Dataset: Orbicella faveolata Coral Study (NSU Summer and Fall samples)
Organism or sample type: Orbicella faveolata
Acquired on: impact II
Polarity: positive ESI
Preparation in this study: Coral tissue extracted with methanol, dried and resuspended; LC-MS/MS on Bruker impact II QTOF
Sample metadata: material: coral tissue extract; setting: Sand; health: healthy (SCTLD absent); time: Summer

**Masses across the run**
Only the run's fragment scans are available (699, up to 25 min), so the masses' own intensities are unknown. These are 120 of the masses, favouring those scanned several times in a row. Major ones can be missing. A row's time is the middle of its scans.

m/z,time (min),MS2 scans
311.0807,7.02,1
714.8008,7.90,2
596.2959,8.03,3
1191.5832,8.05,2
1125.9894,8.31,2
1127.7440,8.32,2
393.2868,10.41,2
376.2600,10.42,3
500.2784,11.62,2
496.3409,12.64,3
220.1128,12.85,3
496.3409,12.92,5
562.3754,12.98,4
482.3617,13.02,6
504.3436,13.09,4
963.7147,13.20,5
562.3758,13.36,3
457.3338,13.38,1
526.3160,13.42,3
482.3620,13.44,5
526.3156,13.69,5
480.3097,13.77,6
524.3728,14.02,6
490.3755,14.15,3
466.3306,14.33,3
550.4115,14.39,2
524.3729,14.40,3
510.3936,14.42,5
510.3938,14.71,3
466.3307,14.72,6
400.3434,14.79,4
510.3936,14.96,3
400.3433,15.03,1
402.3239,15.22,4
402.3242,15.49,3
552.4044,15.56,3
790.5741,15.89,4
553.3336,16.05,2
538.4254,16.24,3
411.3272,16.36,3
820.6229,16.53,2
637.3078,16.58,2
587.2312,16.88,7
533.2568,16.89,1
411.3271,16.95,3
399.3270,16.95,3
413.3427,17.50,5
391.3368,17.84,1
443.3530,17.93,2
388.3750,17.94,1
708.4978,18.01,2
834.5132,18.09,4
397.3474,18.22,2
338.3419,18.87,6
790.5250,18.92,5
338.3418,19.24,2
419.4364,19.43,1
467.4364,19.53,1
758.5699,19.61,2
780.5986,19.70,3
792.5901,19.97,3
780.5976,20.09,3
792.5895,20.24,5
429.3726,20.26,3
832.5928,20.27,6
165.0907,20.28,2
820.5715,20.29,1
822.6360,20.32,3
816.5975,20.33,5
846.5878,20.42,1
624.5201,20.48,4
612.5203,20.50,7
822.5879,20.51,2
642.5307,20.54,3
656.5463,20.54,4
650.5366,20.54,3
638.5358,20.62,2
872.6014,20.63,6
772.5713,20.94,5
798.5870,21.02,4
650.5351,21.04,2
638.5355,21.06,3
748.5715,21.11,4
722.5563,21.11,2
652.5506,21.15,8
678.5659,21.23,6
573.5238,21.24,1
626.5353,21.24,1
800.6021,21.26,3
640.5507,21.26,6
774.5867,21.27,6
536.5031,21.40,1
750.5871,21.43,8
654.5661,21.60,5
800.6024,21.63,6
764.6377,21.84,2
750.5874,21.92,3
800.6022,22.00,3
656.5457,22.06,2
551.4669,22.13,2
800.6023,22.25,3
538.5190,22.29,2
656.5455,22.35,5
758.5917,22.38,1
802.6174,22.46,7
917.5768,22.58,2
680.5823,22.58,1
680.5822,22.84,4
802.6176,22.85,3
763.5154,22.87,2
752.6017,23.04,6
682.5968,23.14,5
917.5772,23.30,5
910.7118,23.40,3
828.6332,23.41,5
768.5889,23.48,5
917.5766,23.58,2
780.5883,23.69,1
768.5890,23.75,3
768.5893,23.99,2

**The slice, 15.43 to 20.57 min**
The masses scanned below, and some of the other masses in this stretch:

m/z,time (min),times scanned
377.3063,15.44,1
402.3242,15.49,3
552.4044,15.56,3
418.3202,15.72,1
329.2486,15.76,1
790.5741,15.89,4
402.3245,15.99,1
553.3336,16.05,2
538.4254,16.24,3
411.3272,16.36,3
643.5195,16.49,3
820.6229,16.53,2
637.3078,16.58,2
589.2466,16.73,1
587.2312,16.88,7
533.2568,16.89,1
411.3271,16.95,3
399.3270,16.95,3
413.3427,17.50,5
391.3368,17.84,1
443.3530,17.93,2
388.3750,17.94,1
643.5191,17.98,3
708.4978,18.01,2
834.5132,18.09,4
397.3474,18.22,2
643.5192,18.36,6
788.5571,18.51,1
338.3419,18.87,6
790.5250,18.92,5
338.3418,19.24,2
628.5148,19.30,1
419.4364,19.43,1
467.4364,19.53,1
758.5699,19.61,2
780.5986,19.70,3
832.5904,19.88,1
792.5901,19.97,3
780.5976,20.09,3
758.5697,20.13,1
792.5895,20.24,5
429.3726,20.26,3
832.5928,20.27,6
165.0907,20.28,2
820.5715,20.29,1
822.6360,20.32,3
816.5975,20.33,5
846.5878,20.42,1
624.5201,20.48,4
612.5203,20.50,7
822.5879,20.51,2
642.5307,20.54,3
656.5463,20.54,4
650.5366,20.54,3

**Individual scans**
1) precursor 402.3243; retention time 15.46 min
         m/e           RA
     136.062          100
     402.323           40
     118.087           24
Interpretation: Ion C23H40N5O+, likely [M+H]+ of C23H39N5O; structure open. (p = 0.82).
Assigned peaks:
- 402.323 C23H40N5O+ precursor
- 136.062 C5H6N5+
Structure candidates for C23H39N5O [M+H]+, most likely first:
- CCCCCCCCCCCCCCCCCC(=O)Nc1ncnc2nc[nH]c12 (in silico) 0.21
- other 0.79

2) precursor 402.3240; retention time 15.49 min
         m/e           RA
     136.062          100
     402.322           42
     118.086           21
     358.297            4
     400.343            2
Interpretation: Ion formula probably C23H40N5O+. A better scan would help confirm this. (p = 0.86).
Assigned peaks:
- 402.322 C23H40N5O+ precursor
- 136.062 C5H6N5+

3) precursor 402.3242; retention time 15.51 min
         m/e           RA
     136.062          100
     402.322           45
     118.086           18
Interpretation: Ion C23H40N5O+, likely [M+H]+ of C23H39N5O; structure open. (p = 0.82).
Assigned peaks:
- 402.322 C23H40N5O+ precursor
- 136.062 C5H6N5+
Structure candidates for C23H39N5O [M+H]+, most likely first:
- CCCCCCCCCCCCCCCCCC(=O)Nc1ncnc2nc[nH]c12 (in silico) 0.21
- other 0.79

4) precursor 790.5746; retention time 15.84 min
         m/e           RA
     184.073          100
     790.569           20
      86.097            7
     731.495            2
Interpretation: Ion formula probably C46H81NO7P+. (p = 0.78). Likely class: Glycerophospholipids.
Assigned peaks:
- 790.569 C46H81NO7P+ precursor
- 86.097 C5H12N+

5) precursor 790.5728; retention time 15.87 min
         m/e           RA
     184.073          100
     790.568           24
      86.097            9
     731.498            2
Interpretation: Ion formula probably C46H81NO7P+. (p = 0.78).
Assigned peaks:
- 790.568 C46H81NO7P+ precursor
- 86.097 C5H12N+

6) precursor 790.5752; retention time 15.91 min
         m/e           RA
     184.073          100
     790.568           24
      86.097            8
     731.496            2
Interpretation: Ion formula probably C46H81NO7P+. (p = 0.90). Likely class: Glycerophospholipids.
Assigned peaks:
- 790.568 C46H81NO7P+ precursor
- 86.097 C5H12N+

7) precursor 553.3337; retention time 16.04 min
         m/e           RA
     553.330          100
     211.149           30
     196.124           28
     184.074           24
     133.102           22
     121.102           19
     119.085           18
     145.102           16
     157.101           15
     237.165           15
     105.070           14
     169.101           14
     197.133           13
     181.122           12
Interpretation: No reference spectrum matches. Ranked ion formulas (unconfirmed): C37H45O4+ 0.09. By mass alone: 157.101 C12H13+, 145.102 C11H13+, 133.102 C10H13+, 121.102 C9H13+, 105.070 C8H9+.

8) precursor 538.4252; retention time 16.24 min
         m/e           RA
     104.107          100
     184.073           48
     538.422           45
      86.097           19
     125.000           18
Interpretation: Ion C28H61NO6P+, likely [M+H]+ of C28H60NO6P; structure open. (p = 0.88). Likely class: Glycerophospholipids.
Assigned peaks:
- 538.422 C28H61NO6P+ precursor
- 125.000 C2H6O4P+
- 104.107 C5H14NO+
- 86.097 C5H12N+

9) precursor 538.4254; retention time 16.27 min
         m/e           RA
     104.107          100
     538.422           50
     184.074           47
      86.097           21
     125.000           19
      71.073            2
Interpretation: Ion C28H61NO6P+, likely [M+H]+ of C28H60NO6P; structure open. (p = 0.88). Likely class: Glycerophospholipids.
Assigned peaks:
- 538.422 C28H61NO6P+ precursor
- 125.000 C2H6O4P+
- 104.107 C5H14NO+
- 86.097 C5H12N+

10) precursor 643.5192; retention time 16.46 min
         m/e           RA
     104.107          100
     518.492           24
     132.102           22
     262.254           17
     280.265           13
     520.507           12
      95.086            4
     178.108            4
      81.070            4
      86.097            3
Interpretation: Ion formula probably C36H72N2O5P+. A better scan would help confirm this. (p = 0.66).
Assigned peaks:
- 520.507 C34H66NO2+
- 518.492 C34H64NO2+
- 280.265 C18H34NO+
- 262.254 C18H32N+
- 132.102 C6H14NO2+
- 104.107 C5H14NO+
- 95.086 C7H11+
Structure candidates for C36H71N2O5P [M+H]+, most likely first:
- CCCCCCCCCC=CCCC=CC(O)C(COP(=O)(O)CCN)NC(=O)CCCCCCCCCCCCCCC 0.39
- other 0.61

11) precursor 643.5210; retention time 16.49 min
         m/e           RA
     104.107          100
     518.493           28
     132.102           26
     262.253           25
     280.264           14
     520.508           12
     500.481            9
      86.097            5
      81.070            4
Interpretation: Ion formula probably C36H72N2O5P+. A better scan would help confirm this. (p = 0.69).
Assigned peaks:
- 520.508 C34H66NO2+
- 518.493 C34H64NO2+
- 500.481 C34H62NO+
- 280.264 C18H34NO+
- 262.253 C18H32N+
- 132.102 C6H14NO2+
- 104.107 C5H14NO+
- 86.097 C5H12N+
Structure candidates for C36H71N2O5P [M+H]+, most likely first:
- CCCCCCCCCC=CCCC=CC(O)C(COP(=O)(O)CCN)NC(=O)CCCCCCCCCCCCCCC 0.27
- other 0.73

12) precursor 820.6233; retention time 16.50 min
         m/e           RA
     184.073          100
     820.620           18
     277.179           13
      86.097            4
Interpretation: Ion C48H87NO7P+, likely [M+H]+ of C48H86NO7P; structure open. (p = 0.90). Likely class: Glycerophospholipids.
Assigned peaks:
- 820.620 C48H87NO7P+ precursor
- 277.179 C17H25O3+

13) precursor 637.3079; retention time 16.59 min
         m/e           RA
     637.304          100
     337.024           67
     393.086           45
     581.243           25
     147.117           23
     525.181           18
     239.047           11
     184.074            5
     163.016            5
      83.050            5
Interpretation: Tentatively CC(C)(C)c1ccc(OP2(=O)OCC3(CO2)COP(=O)(Oc2ccc(C(C)(C)C)cc2C(C)(C)C)OC3)c(C(C)(C)C)c1 (C33H50O8P2, [M+H]+). (p = 0.63).
Assigned peaks:
- 637.304 C33H51O8P2+ precursor
- 581.243 C29H43O8P2+
- 525.181 C25H35O8P2+
- 393.086 C15H23O8P2+
- 163.016 C5H8O4P+
- 147.117 C11H15+
- 83.050 C5H7O+
Structure candidates for C33H50O8P2 [M+H]+, most likely first:
- CC(C)(C)c1ccc(OP2(=O)OCC3(CO2)COP(=O)(Oc2ccc(C(C)(C)C)cc2C(C)(C)C)OC3)c(C(C)(C)C)c1 0.63
- other 0.37

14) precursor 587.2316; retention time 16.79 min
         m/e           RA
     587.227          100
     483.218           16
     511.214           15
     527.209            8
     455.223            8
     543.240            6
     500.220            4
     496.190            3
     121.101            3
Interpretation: Ion formula probably C25H40NaO14+. A better scan would help confirm this. (p = 0.67).
Assigned peaks:
- 587.227 C25H40NaO14+ precursor
- 543.240 C24H40NaO12+
- 527.209 C23H36NaO12+
- 483.218 C22H36NaO10+
- 455.223 C21H36NaO9+
- 121.101 C9H13+

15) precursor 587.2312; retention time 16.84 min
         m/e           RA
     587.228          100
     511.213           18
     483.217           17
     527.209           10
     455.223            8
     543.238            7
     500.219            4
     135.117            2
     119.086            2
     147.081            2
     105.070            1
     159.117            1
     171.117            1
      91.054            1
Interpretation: Ion formula probably C25H40NaO14+. A better scan would help confirm this. (p = 0.69).
Assigned peaks:
- 587.228 C25H40NaO14+ precursor
- 543.238 C24H40NaO12+
- 527.209 C23H36NaO12+
- 511.213 C23H36NaO11+
- 483.217 C22H36NaO10+
- 455.223 C21H36NaO9+
- 159.117 C12H15+
- 147.081 C10H11O+
- 135.117 C10H15+
- 119.086 C9H11+
- 105.070 C8H9+

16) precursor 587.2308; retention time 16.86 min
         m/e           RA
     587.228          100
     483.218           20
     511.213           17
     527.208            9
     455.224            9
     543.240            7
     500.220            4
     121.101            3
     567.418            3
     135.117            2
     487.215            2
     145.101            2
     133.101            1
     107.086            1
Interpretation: Ion formula probably C25H40NaO14+. A better scan would help confirm this. (p = 0.66).
Assigned peaks:
- 587.228 C25H40NaO14+ precursor
- 543.240 C24H40NaO12+
- 527.208 C23H36NaO12+
- 483.218 C22H36NaO10+
- 145.101 C11H13+
- 135.117 C10H15+
- 133.101 C10H13+
- 121.101 C9H13+
- 107.086 C8H11+

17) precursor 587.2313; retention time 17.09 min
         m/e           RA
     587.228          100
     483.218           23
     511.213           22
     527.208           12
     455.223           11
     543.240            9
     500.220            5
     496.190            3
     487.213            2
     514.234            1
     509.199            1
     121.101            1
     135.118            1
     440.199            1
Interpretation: Ion formula probably C35H31N4O5+. A better scan would help confirm this. (p = 0.71).
Assigned peaks:
- 587.228 C35H31N4O5+ precursor
- 543.240 C34H31N4O3+
- 527.208 C33H27N4O3+
- 511.213 C33H27N4O2+
- 509.199 C33H25N4O2+
- 487.213 C31H27N4O2+
- 121.101 C9H13+
Structure candidates for C35H30N4O5 [M+H]+, most likely first:
- C=CC1=C(C)c2cc3[nH]c(c(C=CC(=O)O)c3C)c3c4nc(cc5[nH]c(cc1n2)c(C)c5C=C)C(C)=C4C(=O)C3C(=O)OC 0.27
- other 0.73

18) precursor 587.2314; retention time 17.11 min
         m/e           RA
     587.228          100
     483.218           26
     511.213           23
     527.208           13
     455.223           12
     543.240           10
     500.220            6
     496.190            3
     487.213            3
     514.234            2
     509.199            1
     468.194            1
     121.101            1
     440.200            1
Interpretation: Ion formula probably C35H31N4O5+. A better scan would help confirm this. (p = 0.72).
Assigned peaks:
- 587.228 C35H31N4O5+ precursor
- 543.240 C34H31N4O3+
- 527.208 C33H27N4O3+
- 511.213 C33H27N4O2+
- 509.199 C33H25N4O2+
- 487.213 C31H27N4O2+
Structure candidates for C35H30N4O5 [M+H]+, most likely first:
- C=CC1=C(C)c2cc3[nH]c(c(C=CC(=O)O)c3C)c3c4nc(cc5[nH]c(cc1n2)c(C)c5C=C)C(C)=C4C(=O)C3C(=O)OC 0.27
- other 0.73

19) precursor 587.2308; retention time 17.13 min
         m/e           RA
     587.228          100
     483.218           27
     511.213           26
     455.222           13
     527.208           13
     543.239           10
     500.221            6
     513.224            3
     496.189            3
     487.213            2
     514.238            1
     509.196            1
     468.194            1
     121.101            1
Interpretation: Ion formula probably C35H31N4O5+. A better scan would help confirm this. (p = 0.72).
Assigned peaks:
- 587.228 C35H31N4O5+ precursor
- 543.239 C34H31N4O3+
- 527.208 C33H27N4O3+
- 511.213 C33H27N4O2+
- 509.196 C33H25N4O2+
- 487.213 C31H27N4O2+
Structure candidates for C35H30N4O5 [M+H]+, most likely first:
- C=CC1=C(C)c2cc3[nH]c(c(C=CC(=O)O)c3C)c3c4nc(cc5[nH]c(cc1n2)c(C)c5C=C)C(C)=C4C(=O)C3C(=O)OC 0.27
- other 0.73

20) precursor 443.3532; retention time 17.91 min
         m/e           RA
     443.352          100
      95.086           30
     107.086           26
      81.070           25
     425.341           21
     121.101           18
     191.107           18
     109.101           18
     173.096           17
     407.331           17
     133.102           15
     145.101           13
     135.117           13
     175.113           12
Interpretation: Ion C29H47O3+, likely [M+H]+ of C29H46O3; structure open. (p = 0.80).
Assigned peaks:
- 443.352 C29H47O3+ precursor
- 425.341 C29H45O2+
- 407.331 C29H43O+
- 191.107 C12H15O2+
- 175.113 C12H15O+
- 173.096 C12H13O+
- 145.101 C11H13+
- 135.117 C10H15+
- 133.102 C10H13+
- 121.101 C9H13+
- 109.101 C8H13+
- 107.086 C8H11+
- 95.086 C7H11+
- 81.070 C6H9+
Structure candidates for C29H46O3 [M+H]+, most likely first:
- CC(CCC(C)C1CCC2C3=CC(=O)C4(O)CC(O)CCC4(C)C3CCC21C)C1CC1C 0.07
- CC(CCC(C)C1CCC2C1(C)CCC1C23C=CC2(CC(O)CCC12C)OO3)C1CC1C 0.05
- other 0.88

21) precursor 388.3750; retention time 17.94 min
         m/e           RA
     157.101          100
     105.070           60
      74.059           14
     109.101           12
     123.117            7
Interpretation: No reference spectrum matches. Formula: undetermined. By mass alone: 123.117 C9H15+, 105.070 C8H9+, 74.059 C3H8NO+.

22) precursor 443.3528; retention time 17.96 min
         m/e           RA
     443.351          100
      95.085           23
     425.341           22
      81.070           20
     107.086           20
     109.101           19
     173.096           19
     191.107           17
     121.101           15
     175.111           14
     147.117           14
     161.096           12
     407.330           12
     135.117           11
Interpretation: Ion C29H47O3+, likely [M+H]+ of C29H46O3; structure open. (p = 0.80).
Assigned peaks:
- 443.351 C29H47O3+ precursor
- 425.341 C29H45O2+
- 407.330 C29H43O+
- 191.107 C12H15O2+
- 175.111 C12H15O+
- 173.096 C12H13O+
- 161.096 C11H13O+
- 147.117 C11H15+
- 135.117 C10H15+
- 121.101 C9H13+
- 109.101 C8H13+
- 107.086 C8H11+
- 95.085 C7H11+
- 81.070 C6H9+
Structure candidates for C29H46O3 [M+H]+, most likely first:
- CC(CCC(C)C1CCC2C3=CC(=O)C4(O)CC(O)CCC4(C)C3CCC21C)C1CC1C 0.07
- CC(CCC(C)C1CCC2C1(C)CCC1C23C=CC2(CC(O)CCC12C)OO3)C1CC1C 0.05
- other 0.88

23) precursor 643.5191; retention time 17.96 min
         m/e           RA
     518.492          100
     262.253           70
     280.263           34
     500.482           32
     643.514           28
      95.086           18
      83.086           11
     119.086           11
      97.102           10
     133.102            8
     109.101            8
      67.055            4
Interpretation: Ion C36H72N2O5P+, likely [M+H]+ of C36H71N2O5P; structure open. (p = 0.73).
Assigned peaks:
- 643.514 C36H72N2O5P+ precursor
- 518.492 C34H64NO2+
- 500.482 C34H62NO+
- 280.263 C18H34NO+
- 262.253 C18H32N+
- 133.102 C10H13+
- 119.086 C9H11+
- 109.101 C8H13+
- 97.102 C7H13+
- 95.086 C7H11+
- 83.086 C6H11+
- 67.055 C5H7+
Structure candidates for C36H71N2O5P [M+H]+, most likely first:
- CCCCCCCCCC=CCCC=CC(O)C(COP(=O)(O)CCN)NC(=O)CCCCCCCCCCCCCCC 0.57
- other 0.43

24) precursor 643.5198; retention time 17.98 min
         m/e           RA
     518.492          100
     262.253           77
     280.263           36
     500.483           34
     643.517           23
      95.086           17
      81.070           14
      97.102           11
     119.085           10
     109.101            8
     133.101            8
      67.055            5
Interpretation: Ion C36H72N2O5P+, likely [M+H]+ of C36H71N2O5P; structure open. (p = 0.73).
Assigned peaks:
- 643.517 C36H72N2O5P+ precursor
- 518.492 C34H64NO2+
- 500.483 C34H62NO+
- 280.263 C18H34NO+
- 262.253 C18H32N+
- 133.101 C10H13+
- 119.085 C9H11+
- 109.101 C8H13+
- 97.102 C7H13+
- 95.086 C7H11+
- 81.070 C6H9+
- 67.055 C5H7+
Structure candidates for C36H71N2O5P [M+H]+, most likely first:
- CCCCCCCCCC=CCCC=CC(O)C(COP(=O)(O)CCN)NC(=O)CCCCCCCCCCCCCCC 0.57
- other 0.43

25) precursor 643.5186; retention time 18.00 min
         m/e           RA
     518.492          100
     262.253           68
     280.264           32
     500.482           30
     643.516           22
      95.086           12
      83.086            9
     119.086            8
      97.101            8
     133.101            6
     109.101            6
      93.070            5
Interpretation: Ion C36H72N2O5P+, likely [M+H]+ of C36H71N2O5P; structure open. (p = 0.73).
Assigned peaks:
- 643.516 C36H72N2O5P+ precursor
- 518.492 C34H64NO2+
- 500.482 C34H62NO+
- 280.264 C18H34NO+
- 262.253 C18H32N+
- 133.101 C10H13+
- 119.086 C9H11+
- 109.101 C8H13+
- 97.101 C7H13+
- 95.086 C7H11+
- 93.070 C7H9+
- 83.086 C6H11+
Structure candidates for C36H71N2O5P [M+H]+, most likely first:
- CCCCCCCCCC=CCCC=CC(O)C(COP(=O)(O)CCN)NC(=O)CCCCCCCCCCCCCCC 0.57
- other 0.43

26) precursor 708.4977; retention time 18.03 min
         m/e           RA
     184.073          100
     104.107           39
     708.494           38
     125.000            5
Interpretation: A weak lead: LPC 32:6, C40H70NO7P, [M+H]+. (p = 0.67).
Assigned peaks:
- 708.494 C40H71NO7P+ precursor
- 125.000 C2H6O4P+
- 104.107 C5H14NO+

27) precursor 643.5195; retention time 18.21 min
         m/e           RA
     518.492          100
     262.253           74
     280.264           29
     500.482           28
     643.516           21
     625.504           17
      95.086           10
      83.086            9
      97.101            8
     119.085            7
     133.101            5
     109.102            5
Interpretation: Ion C36H72N2O5P+, likely [M+H]+ of C36H71N2O5P; structure open. (p = 0.73).
Assigned peaks:
- 643.516 C36H72N2O5P+ precursor
- 625.504 C36H70N2O4P+
- 518.492 C34H64NO2+
- 500.482 C34H62NO+
- 280.264 C18H34NO+
- 262.253 C18H32N+
- 133.101 C10H13+
- 119.085 C9H11+
- 109.102 C8H13+
- 97.101 C7H13+
- 95.086 C7H11+
- 83.086 C6H11+
Structure candidates for C36H71N2O5P [M+H]+, most likely first:
- CCCCCCCCCC=CCCC=CC(O)C(COP(=O)(O)CCN)NC(=O)CCCCCCCCCCCCCCC 0.57
- other 0.43

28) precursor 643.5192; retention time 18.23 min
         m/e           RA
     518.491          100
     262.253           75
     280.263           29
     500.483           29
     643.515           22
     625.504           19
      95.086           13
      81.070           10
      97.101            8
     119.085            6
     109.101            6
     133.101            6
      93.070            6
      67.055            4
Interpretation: Ion C36H72N2O5P+, likely [M+H]+ of C36H71N2O5P; structure open. (p = 0.73).
Assigned peaks:
- 643.515 C36H72N2O5P+ precursor
- 625.504 C36H70N2O4P+
- 518.491 C34H64NO2+
- 500.483 C34H62NO+
- 280.263 C18H34NO+
- 262.253 C18H32N+
- 133.101 C10H13+
- 119.085 C9H11+
- 109.101 C8H13+
- 97.101 C7H13+
- 95.086 C7H11+
- 93.070 C7H9+
- 81.070 C6H9+
- 67.055 C5H7+
Structure candidates for C36H71N2O5P [M+H]+, most likely first:
- CCCCCCCCCC=CCCC=CC(O)C(COP(=O)(O)CCN)NC(=O)CCCCCCCCCCCCCCC 0.57
- other 0.43

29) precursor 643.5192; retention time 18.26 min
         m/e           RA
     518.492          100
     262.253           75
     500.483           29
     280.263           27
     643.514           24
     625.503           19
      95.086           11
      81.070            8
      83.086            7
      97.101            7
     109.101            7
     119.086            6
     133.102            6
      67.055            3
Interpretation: Ion C36H72N2O5P+, likely [M+H]+ of C36H71N2O5P; structure open. (p = 0.73).
Assigned peaks:
- 643.514 C36H72N2O5P+ precursor
- 625.503 C36H70N2O4P+
- 518.492 C34H64NO2+
- 500.483 C34H62NO+
- 280.263 C18H34NO+
- 262.253 C18H32N+
- 133.102 C10H13+
- 119.086 C9H11+
- 109.101 C8H13+
- 97.101 C7H13+
- 95.086 C7H11+
- 83.086 C6H11+
- 81.070 C6H9+
Structure candidates for C36H71N2O5P [M+H]+, most likely first:
- CCCCCCCCCC=CCCC=CC(O)C(COP(=O)(O)CCN)NC(=O)CCCCCCCCCCCCCCC 0.57
- other 0.43

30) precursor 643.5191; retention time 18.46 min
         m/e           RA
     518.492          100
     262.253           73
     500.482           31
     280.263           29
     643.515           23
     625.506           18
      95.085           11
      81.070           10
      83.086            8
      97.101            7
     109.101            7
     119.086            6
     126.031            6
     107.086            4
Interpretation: Ion C36H72N2O5P+, likely [M+H]+ of C36H71N2O5P; structure open. (p = 0.73).
Assigned peaks:
- 643.515 C36H72N2O5P+ precursor
- 625.506 C36H70N2O4P+
- 518.492 C34H64NO2+
- 500.482 C34H62NO+
- 280.263 C18H34NO+
- 262.253 C18H32N+
- 126.031 C2H9NO3P+
- 119.086 C9H11+
- 109.101 C8H13+
- 97.101 C7H13+
- 95.085 C7H11+
- 83.086 C6H11+
- 81.070 C6H9+
Structure candidates for C36H71N2O5P [M+H]+, most likely first:
- CCCCCCCCCC=CCCC=CC(O)C(COP(=O)(O)CCN)NC(=O)CCCCCCCCCCCCCCC 0.57
- other 0.43

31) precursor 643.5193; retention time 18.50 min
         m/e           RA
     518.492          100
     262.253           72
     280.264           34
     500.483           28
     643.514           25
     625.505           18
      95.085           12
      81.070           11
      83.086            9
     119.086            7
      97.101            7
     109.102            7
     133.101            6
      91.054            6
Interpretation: Ion C36H72N2O5P+, likely [M+H]+ of C36H71N2O5P; structure open. (p = 0.73).
Assigned peaks:
- 643.514 C36H72N2O5P+ precursor
- 625.505 C36H70N2O4P+
- 518.492 C34H64NO2+
- 500.483 C34H62NO+
- 280.264 C18H34NO+
- 262.253 C18H32N+
- 133.101 C10H13+
- 119.086 C9H11+
- 109.102 C8H13+
- 97.101 C7H13+
- 95.085 C7H11+
- 91.054 C7H7+
- 83.086 C6H11+
- 81.070 C6H9+
Structure candidates for C36H71N2O5P [M+H]+, most likely first:
- CCCCCCCCCC=CCCC=CC(O)C(COP(=O)(O)CCN)NC(=O)CCCCCCCCCCCCCCC 0.57
- other 0.43

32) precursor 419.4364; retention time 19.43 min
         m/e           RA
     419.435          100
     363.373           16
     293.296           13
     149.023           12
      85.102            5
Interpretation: Ion formula probably C28H55N2+. (p = 0.90).
Assigned peaks:
- 419.435 C28H55N2+ precursor
- 363.373 C24H47N2+
- 293.296 C19H37N2+
- 85.102 C6H13+
Structure candidates for C28H55N2 [M]+, most likely first:
- 1-butyl-2-dodecyl-3-nonylimidazol-3-ium, CCCCCCCCCCCCc1n(CCCC)cc[n+]1CCCCCCCCC 0.22
- 2-hexadecan-8-yl-3-nonan-2-yl-1H-imidazol-3-ium, CCCCCCCCC(CCCCCCC)c1[nH]cc[n+]1C(C)CCCCCCC 0.05
- 3-butan-2-yl-2-henicosan-3-yl-1H-imidazol-3-ium, CCCCCCCCCCCCCCCCCCC(CC)c1[nH]cc[n+]1C(C)CC 0.04
- other 0.69

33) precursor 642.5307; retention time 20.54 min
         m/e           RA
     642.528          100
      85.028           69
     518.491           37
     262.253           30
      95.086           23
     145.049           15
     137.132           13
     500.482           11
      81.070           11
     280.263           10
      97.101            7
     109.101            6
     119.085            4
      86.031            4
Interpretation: Ion formula probably C37H72NO7+. (p = 0.59).
Assigned peaks:
- 642.528 C37H72NO7+ precursor
- 518.491 C34H64NO2+
- 500.482 C34H62NO+
- 280.263 C18H34NO+
- 262.253 C18H32N+
- 145.049 C6H9O4+
- 137.132 C10H17+
- 119.085 C9H11+
- 109.101 C8H13+
- 97.101 C7H13+
- 95.086 C7H11+
- 85.028 C4H5O2+
- 81.070 C6H9+

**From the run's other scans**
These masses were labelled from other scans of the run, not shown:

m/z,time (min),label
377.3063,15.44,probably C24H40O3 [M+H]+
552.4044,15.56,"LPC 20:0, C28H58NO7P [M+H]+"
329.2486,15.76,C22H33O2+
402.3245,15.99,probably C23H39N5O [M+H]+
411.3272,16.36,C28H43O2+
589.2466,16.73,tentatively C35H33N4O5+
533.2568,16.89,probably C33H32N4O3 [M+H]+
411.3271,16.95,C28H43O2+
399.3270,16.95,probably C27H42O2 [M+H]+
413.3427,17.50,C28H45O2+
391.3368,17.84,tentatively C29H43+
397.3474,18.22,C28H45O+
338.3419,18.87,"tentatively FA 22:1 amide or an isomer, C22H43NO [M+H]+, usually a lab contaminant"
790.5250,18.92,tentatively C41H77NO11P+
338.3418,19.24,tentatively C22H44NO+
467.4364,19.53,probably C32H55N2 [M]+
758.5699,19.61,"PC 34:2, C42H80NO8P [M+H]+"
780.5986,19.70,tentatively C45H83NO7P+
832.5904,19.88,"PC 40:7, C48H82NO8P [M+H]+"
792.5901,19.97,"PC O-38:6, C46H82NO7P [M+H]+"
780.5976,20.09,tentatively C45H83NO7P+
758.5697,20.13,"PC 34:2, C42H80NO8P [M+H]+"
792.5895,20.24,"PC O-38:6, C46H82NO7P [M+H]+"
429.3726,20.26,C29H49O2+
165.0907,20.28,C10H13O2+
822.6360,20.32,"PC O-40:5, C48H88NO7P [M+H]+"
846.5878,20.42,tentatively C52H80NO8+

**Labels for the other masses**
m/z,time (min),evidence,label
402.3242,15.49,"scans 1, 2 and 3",probably C23H39N5O [M+H]+
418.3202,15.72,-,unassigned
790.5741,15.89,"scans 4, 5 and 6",tentatively C46H81NO7P+
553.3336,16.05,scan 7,unassigned
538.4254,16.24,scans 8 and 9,probably C28H60NO6P [M+H]+
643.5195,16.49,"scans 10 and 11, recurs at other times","tentatively C36H72N2O5P+ (perhaps background, or a peak's tail)"
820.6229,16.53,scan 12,probably C48H86NO7P [M+H]+
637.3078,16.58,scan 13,"tentatively CC(C)(C)c1ccc(OP2(=O)OCC3(CO2)COP(=O)(Oc2ccc(C(C)(C)C)cc2C(C)(C)C)OC3)c(C(C)(C)C)c1, C33H50O8P2 [M+H]+, usually a lab contaminant"
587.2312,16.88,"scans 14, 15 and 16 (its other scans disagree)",tentatively C25H40NaO14+
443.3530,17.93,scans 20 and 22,probably C29H46O3 [M+H]+
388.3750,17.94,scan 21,unassigned
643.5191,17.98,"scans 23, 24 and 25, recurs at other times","probably C36H71N2O5P [M+H]+ (perhaps background, or a peak's tail)"
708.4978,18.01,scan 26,"tentatively LPC 32:6, C40H70NO7P [M+H]+"
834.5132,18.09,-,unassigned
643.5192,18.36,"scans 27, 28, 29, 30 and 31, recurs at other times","probably C36H71N2O5P [M+H]+ (perhaps background, or a peak's tail)"
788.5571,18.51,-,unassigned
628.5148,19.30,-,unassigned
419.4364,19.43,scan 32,tentatively C28H55N2+
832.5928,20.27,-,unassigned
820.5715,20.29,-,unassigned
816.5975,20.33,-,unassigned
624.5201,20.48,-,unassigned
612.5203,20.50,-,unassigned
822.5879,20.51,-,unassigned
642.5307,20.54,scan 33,tentatively C37H72NO7+
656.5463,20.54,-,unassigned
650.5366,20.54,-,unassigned